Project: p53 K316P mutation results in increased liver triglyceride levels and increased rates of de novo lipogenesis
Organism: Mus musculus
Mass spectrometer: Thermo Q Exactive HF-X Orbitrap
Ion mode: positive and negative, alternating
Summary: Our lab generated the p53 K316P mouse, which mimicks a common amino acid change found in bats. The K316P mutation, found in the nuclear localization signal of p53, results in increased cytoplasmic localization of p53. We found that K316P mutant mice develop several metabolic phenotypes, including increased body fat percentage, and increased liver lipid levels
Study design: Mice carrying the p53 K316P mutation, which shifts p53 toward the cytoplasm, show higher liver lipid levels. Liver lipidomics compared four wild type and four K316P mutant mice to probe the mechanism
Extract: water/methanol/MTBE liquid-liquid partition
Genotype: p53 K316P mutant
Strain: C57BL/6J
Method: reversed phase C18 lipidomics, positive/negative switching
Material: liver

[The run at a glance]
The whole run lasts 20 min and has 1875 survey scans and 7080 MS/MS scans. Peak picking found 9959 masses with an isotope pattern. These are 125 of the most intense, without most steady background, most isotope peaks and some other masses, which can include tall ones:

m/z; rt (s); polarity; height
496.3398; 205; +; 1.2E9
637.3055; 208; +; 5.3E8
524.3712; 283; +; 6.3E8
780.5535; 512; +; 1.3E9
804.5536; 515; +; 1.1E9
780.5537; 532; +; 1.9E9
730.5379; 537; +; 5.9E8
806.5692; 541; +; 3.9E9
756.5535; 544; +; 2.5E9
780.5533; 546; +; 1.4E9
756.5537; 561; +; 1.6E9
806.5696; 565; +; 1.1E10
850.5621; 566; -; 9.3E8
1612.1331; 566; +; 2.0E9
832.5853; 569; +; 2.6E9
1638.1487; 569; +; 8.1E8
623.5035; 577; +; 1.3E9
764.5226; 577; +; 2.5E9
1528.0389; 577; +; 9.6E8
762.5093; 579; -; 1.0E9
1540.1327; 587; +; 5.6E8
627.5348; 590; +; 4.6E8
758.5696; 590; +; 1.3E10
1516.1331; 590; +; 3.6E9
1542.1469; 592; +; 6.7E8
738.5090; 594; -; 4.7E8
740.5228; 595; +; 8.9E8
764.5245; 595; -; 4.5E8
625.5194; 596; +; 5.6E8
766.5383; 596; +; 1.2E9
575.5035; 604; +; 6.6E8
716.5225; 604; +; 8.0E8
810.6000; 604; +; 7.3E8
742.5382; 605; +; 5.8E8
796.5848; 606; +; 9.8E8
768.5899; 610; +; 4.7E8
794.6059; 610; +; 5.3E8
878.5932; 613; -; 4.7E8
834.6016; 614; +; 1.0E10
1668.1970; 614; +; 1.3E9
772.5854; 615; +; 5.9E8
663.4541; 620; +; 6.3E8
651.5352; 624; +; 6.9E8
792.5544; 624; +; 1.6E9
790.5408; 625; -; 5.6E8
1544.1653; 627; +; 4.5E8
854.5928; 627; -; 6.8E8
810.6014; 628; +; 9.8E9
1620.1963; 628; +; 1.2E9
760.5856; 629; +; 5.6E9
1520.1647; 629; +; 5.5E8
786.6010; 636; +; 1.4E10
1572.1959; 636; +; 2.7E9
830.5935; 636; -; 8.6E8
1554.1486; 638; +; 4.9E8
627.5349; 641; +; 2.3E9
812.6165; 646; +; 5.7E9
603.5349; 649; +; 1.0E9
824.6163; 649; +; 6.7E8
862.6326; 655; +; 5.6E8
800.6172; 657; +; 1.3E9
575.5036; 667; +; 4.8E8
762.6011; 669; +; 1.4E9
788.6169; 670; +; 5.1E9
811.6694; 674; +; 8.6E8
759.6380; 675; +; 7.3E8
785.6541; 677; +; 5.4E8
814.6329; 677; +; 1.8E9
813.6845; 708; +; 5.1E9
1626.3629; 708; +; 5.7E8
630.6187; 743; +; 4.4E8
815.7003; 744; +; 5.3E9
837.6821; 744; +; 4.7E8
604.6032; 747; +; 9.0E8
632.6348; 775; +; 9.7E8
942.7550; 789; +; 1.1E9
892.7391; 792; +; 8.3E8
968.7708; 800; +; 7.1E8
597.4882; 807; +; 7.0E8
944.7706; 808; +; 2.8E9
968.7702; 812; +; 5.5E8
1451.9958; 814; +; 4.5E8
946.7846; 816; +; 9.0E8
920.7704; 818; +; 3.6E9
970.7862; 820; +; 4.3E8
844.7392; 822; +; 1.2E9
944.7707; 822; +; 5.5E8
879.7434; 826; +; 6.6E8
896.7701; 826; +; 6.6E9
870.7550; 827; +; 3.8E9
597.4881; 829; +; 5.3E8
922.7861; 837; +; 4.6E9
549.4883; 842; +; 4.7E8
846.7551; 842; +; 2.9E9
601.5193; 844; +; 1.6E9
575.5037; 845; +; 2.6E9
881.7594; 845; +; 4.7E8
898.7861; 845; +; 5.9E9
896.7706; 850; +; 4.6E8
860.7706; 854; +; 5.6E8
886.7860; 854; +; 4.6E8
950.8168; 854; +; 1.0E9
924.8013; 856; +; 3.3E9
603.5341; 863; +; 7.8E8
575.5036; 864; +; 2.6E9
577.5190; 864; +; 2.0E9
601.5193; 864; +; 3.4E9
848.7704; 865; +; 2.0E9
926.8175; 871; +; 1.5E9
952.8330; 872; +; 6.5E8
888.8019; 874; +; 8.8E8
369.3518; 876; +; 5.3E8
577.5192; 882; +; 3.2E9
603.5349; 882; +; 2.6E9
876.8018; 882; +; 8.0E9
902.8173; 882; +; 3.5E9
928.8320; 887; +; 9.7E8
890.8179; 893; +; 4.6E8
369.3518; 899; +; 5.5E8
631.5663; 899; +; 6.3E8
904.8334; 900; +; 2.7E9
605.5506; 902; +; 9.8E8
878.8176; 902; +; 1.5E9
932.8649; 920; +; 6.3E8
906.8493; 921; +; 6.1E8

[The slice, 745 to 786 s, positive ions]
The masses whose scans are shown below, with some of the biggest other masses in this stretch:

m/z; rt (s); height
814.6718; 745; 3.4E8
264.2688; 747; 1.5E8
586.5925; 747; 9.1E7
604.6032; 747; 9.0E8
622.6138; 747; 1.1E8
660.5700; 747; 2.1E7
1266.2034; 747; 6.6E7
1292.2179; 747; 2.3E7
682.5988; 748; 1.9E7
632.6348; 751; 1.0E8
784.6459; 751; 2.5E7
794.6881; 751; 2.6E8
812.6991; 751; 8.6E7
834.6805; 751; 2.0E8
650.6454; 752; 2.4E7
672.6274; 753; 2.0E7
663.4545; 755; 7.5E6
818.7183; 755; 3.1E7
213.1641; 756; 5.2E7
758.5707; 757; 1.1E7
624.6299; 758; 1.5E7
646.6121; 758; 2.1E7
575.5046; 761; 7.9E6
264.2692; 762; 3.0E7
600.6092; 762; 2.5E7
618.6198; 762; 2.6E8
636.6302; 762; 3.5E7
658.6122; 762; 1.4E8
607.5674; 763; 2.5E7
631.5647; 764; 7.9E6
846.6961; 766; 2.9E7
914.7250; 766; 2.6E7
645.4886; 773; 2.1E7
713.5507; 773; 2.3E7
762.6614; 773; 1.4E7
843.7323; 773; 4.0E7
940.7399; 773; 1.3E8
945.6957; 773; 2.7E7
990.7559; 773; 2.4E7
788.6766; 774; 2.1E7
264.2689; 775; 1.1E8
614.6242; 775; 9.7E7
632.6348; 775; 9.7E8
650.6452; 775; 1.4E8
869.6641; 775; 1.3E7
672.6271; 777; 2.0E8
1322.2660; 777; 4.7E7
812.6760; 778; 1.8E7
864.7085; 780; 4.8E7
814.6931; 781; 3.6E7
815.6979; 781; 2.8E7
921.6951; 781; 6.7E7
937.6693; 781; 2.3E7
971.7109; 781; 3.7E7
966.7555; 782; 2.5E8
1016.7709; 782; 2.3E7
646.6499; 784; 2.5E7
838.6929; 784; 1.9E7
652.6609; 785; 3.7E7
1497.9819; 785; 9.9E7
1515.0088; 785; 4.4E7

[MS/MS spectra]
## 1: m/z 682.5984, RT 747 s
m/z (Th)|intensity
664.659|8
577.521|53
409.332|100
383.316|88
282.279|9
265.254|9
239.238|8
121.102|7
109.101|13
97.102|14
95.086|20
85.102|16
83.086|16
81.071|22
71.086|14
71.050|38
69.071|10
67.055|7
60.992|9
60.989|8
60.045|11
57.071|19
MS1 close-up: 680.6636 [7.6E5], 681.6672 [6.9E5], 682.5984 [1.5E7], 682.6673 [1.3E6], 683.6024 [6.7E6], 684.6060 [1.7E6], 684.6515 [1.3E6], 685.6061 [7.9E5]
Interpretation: Ion formula C41H80NO6+; adduct and structure open. (p = 0.99). Class: Glycerolipids.
Peak formulas, by exact mass:
  577.521 C37H69O4+
  409.332 C25H45O4+
  383.316 C23H43O4+
  265.254 C18H33O+
  239.238 C16H31O+
  121.102 C9H13+
  109.101 C8H13+
  97.102 C7H13+
  95.086 C7H11+
  85.102 C6H13+
  83.086 C6H11+
  81.071 C6H9+
  71.086 C5H11+
  71.050 C4H7O+
  69.071 C5H9+
  67.055 C5H7+
  60.992 CHO3+
  57.071 C4H9+

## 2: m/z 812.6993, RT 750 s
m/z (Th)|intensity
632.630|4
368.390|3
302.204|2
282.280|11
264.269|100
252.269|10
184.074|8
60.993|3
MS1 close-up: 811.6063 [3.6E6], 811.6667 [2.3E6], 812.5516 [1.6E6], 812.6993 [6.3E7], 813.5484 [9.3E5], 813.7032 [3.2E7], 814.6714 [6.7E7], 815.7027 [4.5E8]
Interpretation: Lipid: HexCer 18:1;O2/24:0 (C48H93NO8, [M+H]+).
Peak formulas, by exact mass:
  282.280 C18H36NO+
  264.269 C18H34N+
  252.269 C17H34N+

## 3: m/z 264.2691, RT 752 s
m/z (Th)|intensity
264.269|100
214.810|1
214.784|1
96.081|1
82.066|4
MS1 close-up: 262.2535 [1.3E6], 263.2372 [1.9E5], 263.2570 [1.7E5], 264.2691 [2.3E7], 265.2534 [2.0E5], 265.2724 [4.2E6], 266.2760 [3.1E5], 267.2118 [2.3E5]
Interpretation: Ion formula C18H34N+; adduct and structure open. (p = 0.99).
Peak formulas, by exact mass:
  264.269 C18H34N+ (precursor)
  96.081 C6H10N+
  82.066 C5H8N+

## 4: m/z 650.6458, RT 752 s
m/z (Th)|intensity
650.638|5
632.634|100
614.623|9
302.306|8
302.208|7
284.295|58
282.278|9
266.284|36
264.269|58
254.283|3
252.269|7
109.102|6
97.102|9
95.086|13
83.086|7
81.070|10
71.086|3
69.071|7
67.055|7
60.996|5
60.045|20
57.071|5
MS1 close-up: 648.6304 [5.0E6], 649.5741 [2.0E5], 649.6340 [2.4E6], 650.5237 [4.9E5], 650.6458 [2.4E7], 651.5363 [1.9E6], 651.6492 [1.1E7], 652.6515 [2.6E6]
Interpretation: Cer 18:1;O2/24:0, C42H83NO3, [M+H]+; ceramide by its class-specific fragments.
Peak formulas, by exact mass:
  632.634 C42H82NO2+ loss of H2O
  614.623 C42H80NO+ loss of 2 H2O
  302.306 C18H40NO2+
  284.295 C18H38NO+
  266.284 C18H36N+
  264.269 C18H34N+
  252.269 C17H34N+
  109.102 C8H13+
  97.102 C7H13+
  95.086 C7H11+
  83.086 C6H11+
  81.070 C6H9+
  69.071 C5H9+
  67.055 C5H7+
  60.045 C2H6NO+
  57.071 C4H9+

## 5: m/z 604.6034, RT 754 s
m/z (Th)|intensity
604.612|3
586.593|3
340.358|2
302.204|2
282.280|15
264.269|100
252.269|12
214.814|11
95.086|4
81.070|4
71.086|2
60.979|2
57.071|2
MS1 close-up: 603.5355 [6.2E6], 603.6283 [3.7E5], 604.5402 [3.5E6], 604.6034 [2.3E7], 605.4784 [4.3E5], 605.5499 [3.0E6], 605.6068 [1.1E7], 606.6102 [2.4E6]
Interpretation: The fragments point to ceramide: Cer 18:1;O2/22:0, C40H79NO3, [M+H-H2O]+.
Peak formulas, by exact mass:
  282.280 C18H36NO+
  264.269 C18H34N+
  252.269 C17H34N+

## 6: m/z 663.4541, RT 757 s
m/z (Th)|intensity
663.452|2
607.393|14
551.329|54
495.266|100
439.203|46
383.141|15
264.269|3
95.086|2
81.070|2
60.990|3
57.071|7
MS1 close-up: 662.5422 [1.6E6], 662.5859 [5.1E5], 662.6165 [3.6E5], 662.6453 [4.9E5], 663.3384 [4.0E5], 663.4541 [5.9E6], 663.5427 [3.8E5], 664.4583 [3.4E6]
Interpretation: [M+H]+, C42H63O4P, c1cc(OP(=O)(Oc2ccc(C(C)(C)C)cc2C(C)(C)C)Oc2ccc(C(C)(C)C)cc2C(C)(C)C)c(C(C)(C)C)cc1C(C)(C)C, Tris(2,4-di-tert-butylphenyl)phosphate [level 2]. Compound class: Organic acids and derivatives > Organic phosphoric acids and derivatives.
Peak formulas, by exact mass:
  663.452 C42H64O4P+ (precursor)
  607.393 C38H56O4P+ loss of C4H8
  551.329 C34H48O4P+
  495.266 C30H40O4P+
  439.203 C26H32O4P+
  383.141 C22H24O4P+

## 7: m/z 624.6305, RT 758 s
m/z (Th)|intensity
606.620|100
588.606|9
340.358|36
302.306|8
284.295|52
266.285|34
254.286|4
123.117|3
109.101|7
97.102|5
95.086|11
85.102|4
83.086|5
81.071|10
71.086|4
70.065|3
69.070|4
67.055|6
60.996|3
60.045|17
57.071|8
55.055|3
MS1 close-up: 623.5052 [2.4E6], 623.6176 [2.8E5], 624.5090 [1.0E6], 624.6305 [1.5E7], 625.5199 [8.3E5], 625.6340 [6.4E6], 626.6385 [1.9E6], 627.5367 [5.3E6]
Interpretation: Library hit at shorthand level: Cer 40:0;O2 | C40H81NO3 | [M+H]+.
Peak formulas, by exact mass:
  606.620 C40H80NO2+ loss of H2O
  340.358 C22H46NO+
  302.306 C18H40NO2+
  284.295 C18H38NO+
  266.285 C18H36N+
  254.286 C17H36N+
  123.117 C9H15+
  109.101 C8H13+
  97.102 C7H13+
  95.086 C7H11+

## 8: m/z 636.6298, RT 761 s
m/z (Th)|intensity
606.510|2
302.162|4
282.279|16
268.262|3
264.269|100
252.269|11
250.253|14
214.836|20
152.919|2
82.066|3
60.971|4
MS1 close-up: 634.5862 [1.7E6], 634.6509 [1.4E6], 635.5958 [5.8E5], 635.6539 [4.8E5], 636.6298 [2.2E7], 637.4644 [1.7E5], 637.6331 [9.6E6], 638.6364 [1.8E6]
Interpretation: Cer 18:1;O2/23:0, C41H81NO3, [M+H]+; ceramide by its class-specific fragments. Double-bond positions are not determined.
Peak formulas, by exact mass:
  264.269 C18H34N+
  252.269 C17H34N+
  250.253 C17H32N+

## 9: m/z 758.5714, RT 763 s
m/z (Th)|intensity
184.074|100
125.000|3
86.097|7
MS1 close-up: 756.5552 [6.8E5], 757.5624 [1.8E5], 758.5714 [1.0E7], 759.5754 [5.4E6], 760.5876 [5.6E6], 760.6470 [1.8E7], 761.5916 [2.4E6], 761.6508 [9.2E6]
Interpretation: Lipid PC 34:2 (C42H80NO8P, [M+H]+); chains and positions are not fixed. (p = 0.98).
Peak formulas, by exact mass:
  184.074 C5H15NO4P+
  86.097 C5H12N+

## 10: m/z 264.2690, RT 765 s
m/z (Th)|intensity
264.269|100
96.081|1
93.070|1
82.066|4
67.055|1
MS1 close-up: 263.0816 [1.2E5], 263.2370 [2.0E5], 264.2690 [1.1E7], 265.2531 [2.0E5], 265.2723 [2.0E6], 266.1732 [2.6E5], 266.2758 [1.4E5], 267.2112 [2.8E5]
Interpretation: Comes out with scan 8, whose fragments include this mass, so it may be a piece broken off in the ion source. From this scan alone: Ion formula C18H34N+; adduct and structure open. May be an in-source fragment. (p = 0.99).
Peak formulas, by exact mass:
  264.269 C18H34N+ (precursor)
  96.081 C6H10N+
  93.070 C7H9+
  82.066 C5H8N+
  67.055 C5H7+

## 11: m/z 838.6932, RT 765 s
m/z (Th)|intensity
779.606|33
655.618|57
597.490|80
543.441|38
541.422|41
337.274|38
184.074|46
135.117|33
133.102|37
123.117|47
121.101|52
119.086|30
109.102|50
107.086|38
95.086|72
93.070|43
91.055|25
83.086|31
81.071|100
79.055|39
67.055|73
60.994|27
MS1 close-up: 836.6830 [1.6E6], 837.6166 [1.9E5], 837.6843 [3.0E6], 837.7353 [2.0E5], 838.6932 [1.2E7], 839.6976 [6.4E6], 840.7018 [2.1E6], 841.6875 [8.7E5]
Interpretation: Small ions: 135.117 C10H15+, 133.102 C10H13+, 123.117 C9H15+, 121.101 C9H13+, 119.086 C9H11+, 109.102 C8H13+, 107.086 C8H11+, 95.086 C7H11+, 93.070 C7H9+, 91.055 C7H7+, 83.086 C6H11+, 81.071 C6H9+, 79.055 C6H7+, 67.055 C5H7+. Commonly read as 91.055 (benzyl or tropylium), though other structures fit. No formula scored well. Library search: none.

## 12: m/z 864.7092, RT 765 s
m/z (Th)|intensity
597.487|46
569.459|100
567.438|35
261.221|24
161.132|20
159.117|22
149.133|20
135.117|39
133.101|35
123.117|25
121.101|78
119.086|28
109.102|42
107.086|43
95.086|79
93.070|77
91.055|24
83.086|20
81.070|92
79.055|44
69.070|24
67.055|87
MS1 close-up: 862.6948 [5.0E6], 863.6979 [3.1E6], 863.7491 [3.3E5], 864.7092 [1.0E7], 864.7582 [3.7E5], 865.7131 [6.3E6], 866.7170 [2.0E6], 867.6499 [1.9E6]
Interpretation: Lipid: TG 52:8 (C55H90O6, [M+NH4]+). Only the total of carbons and double bonds is known.
Peak formulas, by exact mass:
  597.487 C39H65O4+
  569.459 C37H61O4+
  261.221 C18H29O+
  161.132 C12H17+
  159.117 C12H15+
  149.133 C11H17+
  135.117 C10H15+
  133.101 C10H13+
  123.117 C9H15+
  121.101 C9H13+
  119.086 C9H11+
  109.102 C8H13+
  107.086 C8H11+
  95.086 C7H11+
  93.070 C7H9+
  91.055 C7H7+
  83.086 C6H11+
  81.070 C6H9+
  79.055 C6H7+
  69.070 C5H9+
  67.055 C5H7+

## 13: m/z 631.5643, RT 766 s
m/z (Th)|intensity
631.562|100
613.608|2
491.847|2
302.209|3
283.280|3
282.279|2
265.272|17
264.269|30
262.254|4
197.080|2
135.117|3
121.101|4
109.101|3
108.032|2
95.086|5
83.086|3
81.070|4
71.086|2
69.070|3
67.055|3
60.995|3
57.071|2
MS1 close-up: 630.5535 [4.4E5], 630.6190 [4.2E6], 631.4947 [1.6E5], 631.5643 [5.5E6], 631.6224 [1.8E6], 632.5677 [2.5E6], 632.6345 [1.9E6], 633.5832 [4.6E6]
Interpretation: Small ions: 135.117 C10H15+, 121.101 C9H13+, 109.101 C8H13+, 95.086 C7H11+, 83.086 C6H11+, 81.070 C6H9+, 71.086 C5H11+, 69.070 C5H9+, 67.055 C5H7+, 57.071 C4H9+. No formula scored well. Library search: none.

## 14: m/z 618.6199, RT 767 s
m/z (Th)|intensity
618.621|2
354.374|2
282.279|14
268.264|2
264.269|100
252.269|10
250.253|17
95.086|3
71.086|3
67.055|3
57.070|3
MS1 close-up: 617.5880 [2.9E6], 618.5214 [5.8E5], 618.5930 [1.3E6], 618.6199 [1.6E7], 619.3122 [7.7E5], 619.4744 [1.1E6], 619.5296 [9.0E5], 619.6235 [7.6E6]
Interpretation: Lipid: Cer 18:1;O2/23:0 (C41H81NO3, [M+H-H2O]+).
Peak formulas, by exact mass:
  618.621 C41H80NO2+ (precursor)
  282.279 C18H36NO+
  264.269 C18H34N+
  252.269 C17H34N+
  250.253 C17H32N+

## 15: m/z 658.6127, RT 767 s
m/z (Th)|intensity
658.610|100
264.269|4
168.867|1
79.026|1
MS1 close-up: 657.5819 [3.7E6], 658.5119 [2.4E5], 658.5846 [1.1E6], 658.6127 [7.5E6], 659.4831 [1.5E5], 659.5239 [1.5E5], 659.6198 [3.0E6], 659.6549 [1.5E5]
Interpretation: Elutes with scan 8, and together they fit one molecule, C41H81NO3, as [M+H]+ there and [M+Na]+ here. Lipid Cer 41:1;O2 (C41H81NO3, [M+Na]+); chains and positions are not fixed. Another ion of the same compound would help confirm this. (p = 0.92).
Peak formulas, by exact mass:
  658.610 C41H81NNaO3+ (precursor)
  264.269 C18H34N+

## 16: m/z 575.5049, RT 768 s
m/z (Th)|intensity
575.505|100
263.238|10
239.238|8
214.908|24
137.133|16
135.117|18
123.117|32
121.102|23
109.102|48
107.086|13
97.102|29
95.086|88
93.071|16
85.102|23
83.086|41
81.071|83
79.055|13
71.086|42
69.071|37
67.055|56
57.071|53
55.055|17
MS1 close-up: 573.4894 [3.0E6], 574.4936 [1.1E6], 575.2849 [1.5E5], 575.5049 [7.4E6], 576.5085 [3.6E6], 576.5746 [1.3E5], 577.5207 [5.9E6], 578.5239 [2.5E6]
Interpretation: Ion formula C37H67O4+; adduct and structure open. (p = 1.00). Class: Glycerolipids.
Peak formulas, by exact mass:
  575.505 C37H67O4+ (precursor)
  263.238 C18H31O+
  239.238 C16H31O+
  137.133 C10H17+
  135.117 C10H15+
  123.117 C9H15+
  121.102 C9H13+
  109.102 C8H13+
  107.086 C8H11+
  97.102 C7H13+
  95.086 C7H11+
  93.071 C7H9+
  85.102 C6H13+
  83.086 C6H11+
  81.071 C6H9+
  79.055 C6H7+
  71.086 C5H11+
  69.071 C5H9+
  67.055 C5H7+
  57.071 C4H9+
  55.055 C4H7+

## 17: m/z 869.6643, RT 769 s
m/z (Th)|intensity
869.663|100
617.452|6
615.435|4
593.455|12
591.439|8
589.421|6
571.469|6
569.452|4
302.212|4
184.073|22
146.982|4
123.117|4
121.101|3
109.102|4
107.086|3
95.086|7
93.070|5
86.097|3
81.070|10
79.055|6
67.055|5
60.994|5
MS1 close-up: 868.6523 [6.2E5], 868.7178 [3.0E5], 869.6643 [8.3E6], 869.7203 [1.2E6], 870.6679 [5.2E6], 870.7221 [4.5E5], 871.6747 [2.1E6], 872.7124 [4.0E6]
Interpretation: Appears at about the same time as scan 12, and together they fit one molecule, C55H90O6, as [M+NH4]+ there and [M+Na]+ here. Without that clue: Small ions: 123.117 C9H15+, 121.101 C9H13+, 109.102 C8H13+, 107.086 C8H11+, 95.086 C7H11+, 93.070 C7H9+, 86.097 C5H12N+, 81.070 C6H9+, 79.055 C6H7+, 67.055 C5H7+. No formula scored well. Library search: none.

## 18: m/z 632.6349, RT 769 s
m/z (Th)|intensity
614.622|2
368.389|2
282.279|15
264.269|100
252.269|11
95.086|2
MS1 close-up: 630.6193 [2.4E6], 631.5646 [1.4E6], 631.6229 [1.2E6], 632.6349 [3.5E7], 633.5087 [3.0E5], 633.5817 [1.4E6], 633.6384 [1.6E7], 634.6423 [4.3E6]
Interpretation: [M+H-H2O]+ of Cer 18:1;O2/24:0, C42H83NO3 (rule-based lipid annotation).
Peak formulas, by exact mass:
  282.279 C18H36NO+
  264.269 C18H34N+
  252.269 C17H34N+

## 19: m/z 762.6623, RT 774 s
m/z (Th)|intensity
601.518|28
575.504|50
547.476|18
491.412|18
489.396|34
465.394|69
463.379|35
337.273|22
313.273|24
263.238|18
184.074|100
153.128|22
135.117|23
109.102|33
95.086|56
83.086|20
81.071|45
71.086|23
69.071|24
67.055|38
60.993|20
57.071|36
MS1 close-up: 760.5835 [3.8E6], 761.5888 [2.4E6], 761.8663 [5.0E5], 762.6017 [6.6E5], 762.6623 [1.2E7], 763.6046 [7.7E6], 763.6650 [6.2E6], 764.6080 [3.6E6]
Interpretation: Lipid: TG 44:3 (C47H84O6, [M+NH4]+).
Peak formulas, by exact mass:
  575.504 C37H67O4+
  547.476 C35H63O4+
  491.412 C31H55O4+
  489.396 C31H53O4+
  465.394 C29H53O4+
  463.379 C29H51O4+
  313.273 C19H37O3+
  263.238 C18H31O+
  153.128 C10H17O+
  135.117 C10H15+
  109.102 C8H13+
  95.086 C7H11+
  83.086 C6H11+
  81.071 C6H9+
  71.086 C5H11+
  69.071 C5H9+
  67.055 C5H7+
  57.071 C4H9+

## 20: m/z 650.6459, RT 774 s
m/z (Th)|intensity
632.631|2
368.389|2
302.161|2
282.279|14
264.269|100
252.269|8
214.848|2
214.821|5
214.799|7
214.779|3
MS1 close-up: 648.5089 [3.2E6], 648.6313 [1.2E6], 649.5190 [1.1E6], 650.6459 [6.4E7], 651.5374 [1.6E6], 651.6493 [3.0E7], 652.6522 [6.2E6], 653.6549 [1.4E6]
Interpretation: Appears at about the same time as scan 18, and the two masses fit one molecule, C42H83NO3, as [M+H-H2O]+ there and [M+H]+ here. Level 3: Cer 18:1;O2/24:0 | C42H83NO3 | [M+H]+.
Peak formulas, by exact mass:
  282.279 C18H36NO+
  264.269 C18H34N+
  252.269 C17H34N+

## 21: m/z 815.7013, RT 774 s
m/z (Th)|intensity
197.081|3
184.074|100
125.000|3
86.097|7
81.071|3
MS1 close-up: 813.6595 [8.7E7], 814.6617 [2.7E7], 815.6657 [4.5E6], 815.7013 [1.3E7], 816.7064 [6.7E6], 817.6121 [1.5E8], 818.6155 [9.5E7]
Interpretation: sphingomyelin; SM 42:1;O2; C47H95N2O6P; [M+H]+.
Peak formulas, by exact mass:
  184.074 C5H15NO4P+
  86.097 C5H12N+

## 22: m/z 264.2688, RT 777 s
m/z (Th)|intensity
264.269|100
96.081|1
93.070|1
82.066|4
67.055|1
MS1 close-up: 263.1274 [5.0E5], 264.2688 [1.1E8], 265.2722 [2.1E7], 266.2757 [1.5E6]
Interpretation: Appears at about the same time as scan 18, whose fragments include this mass, so it may be a piece formed before the scan. Without that clue: Ion formula C18H34N+; adduct and structure open. May be an in-source fragment. (p = 0.99).
Peak formulas, by exact mass:
  264.269 C18H34N+ (precursor)
  96.081 C6H10N+
  93.070 C7H9+
  82.066 C5H8N+
  67.055 C5H7+

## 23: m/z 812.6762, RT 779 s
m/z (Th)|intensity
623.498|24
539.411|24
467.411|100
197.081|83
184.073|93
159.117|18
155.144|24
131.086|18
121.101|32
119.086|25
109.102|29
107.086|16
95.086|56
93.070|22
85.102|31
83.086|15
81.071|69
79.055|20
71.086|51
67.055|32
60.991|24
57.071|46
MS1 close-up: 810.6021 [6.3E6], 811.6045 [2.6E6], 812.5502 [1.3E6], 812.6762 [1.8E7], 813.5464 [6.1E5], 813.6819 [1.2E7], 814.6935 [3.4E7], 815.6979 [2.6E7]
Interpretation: Small ions: 159.117 C12H15+, 155.144 C10H19O+, 131.086 C10H11+, 121.101 C9H13+, 119.086 C9H11+, 109.102 C8H13+, 107.086 C8H11+, 95.086 C7H11+, 93.070 C7H9+, 85.102 C6H13+, 83.086 C6H11+, 81.071 C6H9+, 79.055 C6H7+, 71.086 C5H11+, 67.055 C5H7+, 57.071 C4H9+. No formula scored well. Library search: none.

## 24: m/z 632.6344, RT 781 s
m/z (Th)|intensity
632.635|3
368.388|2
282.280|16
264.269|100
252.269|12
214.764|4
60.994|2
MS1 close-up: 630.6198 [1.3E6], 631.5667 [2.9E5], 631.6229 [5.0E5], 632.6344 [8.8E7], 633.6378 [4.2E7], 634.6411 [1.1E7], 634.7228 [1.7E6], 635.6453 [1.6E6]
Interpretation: ceramide; Cer 18:1;O2/24:0; C42H83NO3; [M+H-H2O]+.
Peak formulas, by exact mass:
  632.635 C42H82NO2+ (precursor)
  282.280 C18H36NO+
  264.269 C18H34N+
  252.269 C17H34N+

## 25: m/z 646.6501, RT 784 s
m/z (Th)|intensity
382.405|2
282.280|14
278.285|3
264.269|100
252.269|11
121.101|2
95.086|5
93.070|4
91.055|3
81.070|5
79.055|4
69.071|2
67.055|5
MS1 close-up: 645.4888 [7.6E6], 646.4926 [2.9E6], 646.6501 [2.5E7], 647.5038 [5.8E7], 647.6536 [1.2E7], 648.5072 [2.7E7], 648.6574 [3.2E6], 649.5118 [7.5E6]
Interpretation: Cer 18:1;O2/25:0, C43H85NO3, [M+H-H2O]+; ceramide by its class-specific fragments.
Peak formulas, by exact mass:
  282.280 C18H36NO+
  264.269 C18H34N+
  252.269 C17H34N+
  95.086 C7H11+
  93.070 C7H9+
  81.070 C6H9+
  79.055 C6H7+
  67.055 C5H7+

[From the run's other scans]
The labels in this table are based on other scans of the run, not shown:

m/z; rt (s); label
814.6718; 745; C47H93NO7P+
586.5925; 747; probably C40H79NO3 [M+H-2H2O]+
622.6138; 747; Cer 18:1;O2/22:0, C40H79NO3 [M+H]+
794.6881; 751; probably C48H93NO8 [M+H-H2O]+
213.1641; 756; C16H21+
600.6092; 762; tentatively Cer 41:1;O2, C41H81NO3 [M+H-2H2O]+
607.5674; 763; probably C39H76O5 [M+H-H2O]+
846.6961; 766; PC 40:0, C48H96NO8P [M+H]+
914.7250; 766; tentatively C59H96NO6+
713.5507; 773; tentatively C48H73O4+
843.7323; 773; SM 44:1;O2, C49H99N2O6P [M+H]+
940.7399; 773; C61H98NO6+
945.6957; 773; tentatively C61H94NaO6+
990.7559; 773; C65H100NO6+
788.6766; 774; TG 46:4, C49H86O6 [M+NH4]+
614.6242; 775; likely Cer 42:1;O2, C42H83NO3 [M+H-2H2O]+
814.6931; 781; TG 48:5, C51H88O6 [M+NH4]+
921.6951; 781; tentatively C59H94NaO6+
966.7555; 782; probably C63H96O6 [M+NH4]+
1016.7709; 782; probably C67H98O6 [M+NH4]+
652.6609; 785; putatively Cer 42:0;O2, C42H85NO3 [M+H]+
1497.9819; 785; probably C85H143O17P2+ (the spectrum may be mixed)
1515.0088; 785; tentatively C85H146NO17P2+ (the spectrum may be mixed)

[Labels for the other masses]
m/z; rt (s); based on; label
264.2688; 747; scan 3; C18H34N+
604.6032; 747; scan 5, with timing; probably [M+H-H2O]+ of the molecule that gives 622.6138 (Cer 18:1;O2/22:0)
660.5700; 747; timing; probably [M+K]+ of the molecule that gives 622.6138 (Cer 18:1;O2/22:0)
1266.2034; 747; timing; probably [2M+Na]+ of the molecule that gives 622.6138 (Cer 18:1;O2/22:0)
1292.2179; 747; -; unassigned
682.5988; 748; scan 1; C41H80NO6+
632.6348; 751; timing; probably [M+H-H2O]+ of the molecule that gives 650.6454 (Cer 18:1;O2/24:0)
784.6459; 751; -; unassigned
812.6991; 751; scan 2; HexCer 18:1;O2/24:0, C48H93NO8 [M+H]+
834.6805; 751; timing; probably [M+Na]+ of the molecule that gives 812.6991 (HexCer 18:1;O2/24:0)
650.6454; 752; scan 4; Cer 18:1;O2/24:0, C42H83NO3 [M+H]+
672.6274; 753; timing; probably [M+Na]+ of the molecule that gives 650.6454 (Cer 18:1;O2/24:0)
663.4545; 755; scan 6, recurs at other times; putatively Tris(2,4-di-tert-butylphenyl)phosphate, C42H63O4P [M+H]+, usually a lab contaminant (perhaps background, or a peak's tail)
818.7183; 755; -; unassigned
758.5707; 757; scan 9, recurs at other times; PC 34:2, C42H80NO8P [M+H]+ (perhaps background, or a peak's tail)
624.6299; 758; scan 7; putatively Cer 40:0;O2, C40H81NO3 [M+H]+
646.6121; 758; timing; probably [M+Na]+ of the molecule that gives 624.6299 (putatively Cer 40:0;O2)
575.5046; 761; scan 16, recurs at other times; C37H67O4+ (perhaps background, or a peak's tail)
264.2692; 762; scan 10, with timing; C18H34N+, probably an in-source fragment of the molecule that gives 658.6122 (likely Cer 41:1;O2)
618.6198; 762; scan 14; Cer 18:1;O2/23:0, C41H81NO3 [M+H-H2O]+
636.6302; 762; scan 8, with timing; probably [M+H]+ of the molecule that gives 658.6122 (likely Cer 41:1;O2)
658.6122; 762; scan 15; likely Cer 41:1;O2, C41H81NO3 [M+Na]+
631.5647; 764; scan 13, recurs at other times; unassigned (perhaps background, or a peak's tail)
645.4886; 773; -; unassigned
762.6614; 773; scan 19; TG 44:3, C47H84O6 [M+NH4]+
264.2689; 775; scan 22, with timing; C18H34N+, probably an in-source fragment of the molecule that gives 650.6452 (Cer 18:1;O2/24:0)
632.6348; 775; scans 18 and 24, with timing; probably [M+H-H2O]+ of the molecule that gives 650.6452 (Cer 18:1;O2/24:0)
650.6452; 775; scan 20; Cer 18:1;O2/24:0, C42H83NO3 [M+H]+
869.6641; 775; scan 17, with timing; probably [M+Na]+ of the molecule that gives 864.7085 (TG 52:8)
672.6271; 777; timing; probably [M+Na]+ of the molecule that gives 650.6452 (Cer 18:1;O2/24:0)
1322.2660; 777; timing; probably [2M+Na]+ of the molecule that gives 650.6452 (Cer 18:1;O2/24:0)
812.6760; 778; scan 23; unassigned
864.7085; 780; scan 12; TG 52:8, C55H90O6 [M+NH4]+
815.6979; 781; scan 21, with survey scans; probably an isotope peak of 814.6931, and not the ion that its scan alone suggests
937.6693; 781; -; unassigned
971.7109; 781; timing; probably [M+Na]+ of the molecule that gives 966.7555 (C63H96O6)
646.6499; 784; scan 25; Cer 18:1;O2/25:0, C43H85NO3 [M+H-H2O]+
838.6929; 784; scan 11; unassigned

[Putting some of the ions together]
- At 747 s, 4 masses probably come from one molecule, Cer 18:1;O2/22:0 (C40H79NO3): 622.6138 [M+H]+, 660.5700 [M+K]+, 604.6032 [M+H-H2O]+ and 1266.2034 [2M+Na]+.
- At 751 s, 2 masses probably come from one molecule, HexCer 18:1;O2/24:0 (C48H93NO8): 812.6991 [M+H]+ and 834.6805 [M+Na]+.
- At 752 s, 3 masses probably come from one molecule, Cer 18:1;O2/24:0 (C42H83NO3): 650.6454 [M+H]+, 672.6274 [M+Na]+ and 632.6348 [M+H-H2O]+.
- At 758 s, 2 masses probably come from one molecule, putatively Cer 40:0;O2 (C40H81NO3): 624.6299 [M+H]+ and 646.6121 [M+Na]+.
- At 762 s, 3 masses probably come from one molecule, likely Cer 41:1;O2 (C41H81NO3): 658.6122 [M+Na]+, 636.6302 [M+H]+ and 264.2692 fragment.
- At 775 s, 5 masses probably come from one molecule, Cer 18:1;O2/24:0 (C42H83NO3): 650.6452 [M+H]+, 672.6271 [M+Na]+, 632.6348 [M+H-H2O]+, 1322.2660 [2M+Na]+ and 264.2689 fragment.
- At 780 s, 2 masses probably come from one molecule, TG 52:8 (C55H90O6): 864.7085 [M+NH4]+ and 869.6641 [M+Na]+.
- At 782 s, 2 masses probably come from one molecule, C63H96O6: 966.7555 [M+NH4]+ and 971.7109 [M+Na]+.